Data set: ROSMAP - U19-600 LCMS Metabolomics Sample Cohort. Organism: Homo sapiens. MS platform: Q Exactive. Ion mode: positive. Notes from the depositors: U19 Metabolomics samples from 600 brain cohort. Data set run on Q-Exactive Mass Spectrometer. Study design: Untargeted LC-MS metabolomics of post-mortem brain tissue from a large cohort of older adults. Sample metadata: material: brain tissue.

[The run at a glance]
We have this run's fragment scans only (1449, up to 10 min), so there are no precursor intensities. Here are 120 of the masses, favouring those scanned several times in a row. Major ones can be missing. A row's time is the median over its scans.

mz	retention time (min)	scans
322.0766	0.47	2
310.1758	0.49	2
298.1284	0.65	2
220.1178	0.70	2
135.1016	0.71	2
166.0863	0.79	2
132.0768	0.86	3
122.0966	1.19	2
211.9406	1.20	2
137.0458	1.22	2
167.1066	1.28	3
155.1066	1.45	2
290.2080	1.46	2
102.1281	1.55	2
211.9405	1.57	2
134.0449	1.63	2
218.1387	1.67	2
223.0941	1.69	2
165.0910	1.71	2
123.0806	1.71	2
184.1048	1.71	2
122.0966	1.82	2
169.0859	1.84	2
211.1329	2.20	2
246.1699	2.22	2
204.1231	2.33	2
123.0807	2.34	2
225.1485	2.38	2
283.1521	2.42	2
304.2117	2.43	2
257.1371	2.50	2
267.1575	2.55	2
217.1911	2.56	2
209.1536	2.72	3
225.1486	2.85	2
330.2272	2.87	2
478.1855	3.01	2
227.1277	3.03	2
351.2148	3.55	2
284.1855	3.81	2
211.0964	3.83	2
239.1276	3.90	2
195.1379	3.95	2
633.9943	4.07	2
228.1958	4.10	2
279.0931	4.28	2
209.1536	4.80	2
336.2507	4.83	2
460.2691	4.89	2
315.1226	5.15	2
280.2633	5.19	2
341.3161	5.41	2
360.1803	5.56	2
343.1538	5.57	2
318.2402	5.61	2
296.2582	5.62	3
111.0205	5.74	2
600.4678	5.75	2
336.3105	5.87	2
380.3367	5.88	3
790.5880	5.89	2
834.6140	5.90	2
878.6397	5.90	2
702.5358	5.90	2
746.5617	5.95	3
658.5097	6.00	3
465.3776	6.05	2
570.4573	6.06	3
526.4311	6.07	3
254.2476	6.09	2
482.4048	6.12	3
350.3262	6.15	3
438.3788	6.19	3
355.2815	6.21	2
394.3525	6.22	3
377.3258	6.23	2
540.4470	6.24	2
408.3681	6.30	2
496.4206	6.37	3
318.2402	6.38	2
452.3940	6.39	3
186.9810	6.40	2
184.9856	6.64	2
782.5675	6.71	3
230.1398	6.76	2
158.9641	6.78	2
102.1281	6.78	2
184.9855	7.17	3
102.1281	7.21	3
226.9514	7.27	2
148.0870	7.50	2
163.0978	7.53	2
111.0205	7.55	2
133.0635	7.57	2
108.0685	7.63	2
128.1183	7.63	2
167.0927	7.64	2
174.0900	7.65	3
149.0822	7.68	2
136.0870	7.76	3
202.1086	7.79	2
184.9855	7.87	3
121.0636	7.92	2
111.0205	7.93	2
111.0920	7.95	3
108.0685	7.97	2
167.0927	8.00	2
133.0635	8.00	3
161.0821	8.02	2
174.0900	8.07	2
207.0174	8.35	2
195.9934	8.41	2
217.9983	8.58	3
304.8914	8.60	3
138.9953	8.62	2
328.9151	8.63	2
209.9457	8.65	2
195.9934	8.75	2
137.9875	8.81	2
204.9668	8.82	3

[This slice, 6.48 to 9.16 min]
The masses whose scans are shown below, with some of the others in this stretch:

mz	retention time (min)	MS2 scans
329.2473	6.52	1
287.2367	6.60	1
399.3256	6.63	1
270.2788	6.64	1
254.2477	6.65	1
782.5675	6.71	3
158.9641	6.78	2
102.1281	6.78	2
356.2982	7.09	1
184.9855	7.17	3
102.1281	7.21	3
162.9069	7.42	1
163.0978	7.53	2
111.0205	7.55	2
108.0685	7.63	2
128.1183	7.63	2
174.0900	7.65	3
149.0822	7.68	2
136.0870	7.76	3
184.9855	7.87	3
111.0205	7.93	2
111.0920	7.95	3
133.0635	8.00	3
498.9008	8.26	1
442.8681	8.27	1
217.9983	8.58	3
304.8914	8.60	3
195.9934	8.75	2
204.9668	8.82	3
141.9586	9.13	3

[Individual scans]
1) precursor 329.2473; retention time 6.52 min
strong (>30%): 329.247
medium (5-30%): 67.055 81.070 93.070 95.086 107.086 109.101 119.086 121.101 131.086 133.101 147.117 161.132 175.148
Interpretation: Composition C22H33O2+; not identified further. (p = 1.00).
Peaks:
- 67.055 = C5H7+
- 81.070 = C6H9+
- 93.070 = C7H9+
- 95.086 = C7H11+
- 107.086 = C8H11+
- 109.101 = C8H13+
- 119.086 = C9H11+
- 121.101 = C9H13+
- 131.086 = C10H11+ (C12H22O2 lost)
- 133.101 = C10H13+ (C12H20O2 lost)
- 147.117 = C11H15+ (C11H18O2 lost)
- 161.132 = C12H17+ (C10H16O2 lost)
- 175.148 = C13H19+ (C9H14O2 lost)
- 329.247 = C22H33O2+ (precursor)

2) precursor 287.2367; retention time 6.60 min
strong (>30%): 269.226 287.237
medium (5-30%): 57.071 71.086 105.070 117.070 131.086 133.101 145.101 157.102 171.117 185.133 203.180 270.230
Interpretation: Composition C20H31O+; not identified further. (p = 1.00).
Peaks:
- 57.071 = C4H9+
- 71.086 = C5H11+
- 105.070 = C8H9+ (C12H22O lost)
- 117.070 = C9H9+ (C11H22O lost)
- 131.086 = C10H11+ (C10H20O lost)
- 133.101 = C10H13+ (C10H18O lost)
- 145.101 = C11H13+ (C9H18O lost)
- 157.102 = C12H13+ (C8H18O lost)
- 171.117 = C13H15+ (C7H16O lost)
- 185.133 = C14H17+ (C6H14O lost)
- 203.180 = C15H23+ (C5H8O lost)
- 269.226 = C20H29+ (H2O lost)
- 287.237 = C20H31O+ (precursor)

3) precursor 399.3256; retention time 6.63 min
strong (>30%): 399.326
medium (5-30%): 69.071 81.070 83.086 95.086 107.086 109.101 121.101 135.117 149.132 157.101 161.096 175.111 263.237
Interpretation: Composition C27H43O2+; not identified further. (p = 0.97).
Peaks:
- 69.071 = C5H9+
- 81.070 = C6H9+
- 83.086 = C6H11+
- 95.086 = C7H11+
- 107.086 = C8H11+
- 109.101 = C8H13+
- 121.101 = C9H13+
- 135.117 = C10H15+
- 149.132 = C11H17+
- 157.101 = C12H13+
- 161.096 = C11H13O+
- 175.111 = C12H15O+
- 263.237 = C18H31O+ (C9H12O lost)
- 399.326 = C27H43O2+ (precursor)

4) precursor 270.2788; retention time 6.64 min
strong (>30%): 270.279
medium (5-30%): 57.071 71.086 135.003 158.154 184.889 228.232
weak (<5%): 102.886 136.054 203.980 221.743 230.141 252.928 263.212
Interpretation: Ion C17H36NO+, likely [M+H]+ of C17H35NO; structure open. (p = 0.94).
Peaks:
- 57.071 = C4H9+
- 71.086 = C5H11+ (C12H25NO lost)
- 158.154 = C9H20NO+ (C8H16 lost)
- 228.232 = C14H30NO+ (C3H6 lost)
- 270.279 = C17H36NO+ (precursor)
Candidates for C17H35NO [M+H]+, with the chance of each:
- 0.14 N-octylnonanamide, CCCCCCCCNC(=O)CCCCCCCC
- 0.12 N,N-bis(2-ethylhexyl)formamide, CCCCC(CC)CN(C=O)CC(CC)CCCC
- 0.04 N,N-dioctylformamide, CCCCCCCCN(C=O)CCCCCCCC
- 0.04 7-methyl-N-octyloctanamide, CCCCCCCCNC(=O)CCCCCC(C)C
- 0.66 something else

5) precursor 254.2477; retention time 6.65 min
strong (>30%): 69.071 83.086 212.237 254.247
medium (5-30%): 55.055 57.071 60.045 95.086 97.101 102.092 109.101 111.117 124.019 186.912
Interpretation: Composition C16H32NO+; not identified further. (p = 1.00).
Peaks:
- 55.055 = C4H7+ (C12H25NO lost)
- 57.071 = C4H9+ (C12H23NO lost)
- 60.045 = C2H6NO+ (C14H26 lost)
- 69.071 = C5H9+ (C11H23NO lost)
- 83.086 = C6H11+ (C10H21NO lost)
- 95.086 = C7H11+ (C9H21NO lost)
- 97.101 = C7H13+ (C9H19NO lost)
- 102.092 = C5H12NO+ (C11H20 lost)
- 109.101 = C8H13+ (C8H19NO lost)
- 111.117 = C8H15+ (C8H17NO lost)
- 212.237 = C14H30N+ (C2H2O lost)
- 254.247 = C16H32NO+ (precursor)
Candidates for C16H31NO [M+H]+, with the chance of each:
- 0.22 N-[(E)-tetradec-2-enyl]acetamide, CCCCCCCCCCCC=CCNC(C)=O
- 0.78 something else

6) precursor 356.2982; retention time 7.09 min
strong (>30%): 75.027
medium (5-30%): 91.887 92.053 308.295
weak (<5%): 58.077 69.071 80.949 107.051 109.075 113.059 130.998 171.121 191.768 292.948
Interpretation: Tentatively N-(2-methylsulfanylethyl)octadec-9-enamide, CCCCCCCCC=CCCCCCCCC(=O)NCCSC or a related isomer (C21H41NOS, [M+H]+). (p = 0.59).
Peaks:
- 69.071 = C5H9+
- 75.027 = C3H7S+
- 92.053 = C3H10NS+
- 171.121 = C10H19S+ (C11H23NO lost)
- 308.295 = C20H38NO+ (CH4S lost)

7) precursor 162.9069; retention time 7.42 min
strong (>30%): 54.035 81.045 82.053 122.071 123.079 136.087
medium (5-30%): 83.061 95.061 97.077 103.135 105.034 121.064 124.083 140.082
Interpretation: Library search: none. Formula: undetermined.

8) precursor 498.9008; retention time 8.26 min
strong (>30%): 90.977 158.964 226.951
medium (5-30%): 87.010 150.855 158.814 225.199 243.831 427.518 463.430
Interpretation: Reads as salt cluster ion. (p = 0.96)

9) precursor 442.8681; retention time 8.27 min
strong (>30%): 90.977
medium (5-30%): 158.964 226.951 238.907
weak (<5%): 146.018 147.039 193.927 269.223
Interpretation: Reads as inorganic or metal-containing ion. (p = 0.80)

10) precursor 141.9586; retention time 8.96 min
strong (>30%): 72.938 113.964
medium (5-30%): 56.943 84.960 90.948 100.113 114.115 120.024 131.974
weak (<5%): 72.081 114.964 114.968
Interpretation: Reads as inorganic or metal-containing ion. (p = 0.80)

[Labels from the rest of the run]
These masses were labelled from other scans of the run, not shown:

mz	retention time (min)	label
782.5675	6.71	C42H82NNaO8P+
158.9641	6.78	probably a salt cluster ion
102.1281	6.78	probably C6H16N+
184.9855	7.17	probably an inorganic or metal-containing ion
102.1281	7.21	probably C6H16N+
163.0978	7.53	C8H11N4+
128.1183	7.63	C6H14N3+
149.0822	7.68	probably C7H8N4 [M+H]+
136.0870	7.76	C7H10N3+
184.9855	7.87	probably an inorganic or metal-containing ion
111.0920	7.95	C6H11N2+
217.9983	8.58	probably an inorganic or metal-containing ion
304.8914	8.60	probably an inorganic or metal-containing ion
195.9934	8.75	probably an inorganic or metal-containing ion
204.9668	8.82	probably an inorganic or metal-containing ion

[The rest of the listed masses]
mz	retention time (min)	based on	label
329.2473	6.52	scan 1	C22H33O2+
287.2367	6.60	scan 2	C20H31O+
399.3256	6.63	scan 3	C27H43O2+
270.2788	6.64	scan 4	probably C17H35NO [M+H]+
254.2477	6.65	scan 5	C16H32NO+
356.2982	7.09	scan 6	tentatively N-(2-methylsulfanylethyl)octadec-9-enamide or an isomer, C21H41NOS [M+H]+
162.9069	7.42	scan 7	no label
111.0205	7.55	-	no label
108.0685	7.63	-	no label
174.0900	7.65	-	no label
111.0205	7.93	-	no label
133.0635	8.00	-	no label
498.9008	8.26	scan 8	probably a salt cluster ion
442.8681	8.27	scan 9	probably an inorganic or metal-containing ion
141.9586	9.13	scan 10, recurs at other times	probably an inorganic or metal-containing ion (perhaps background, or a peak's tail)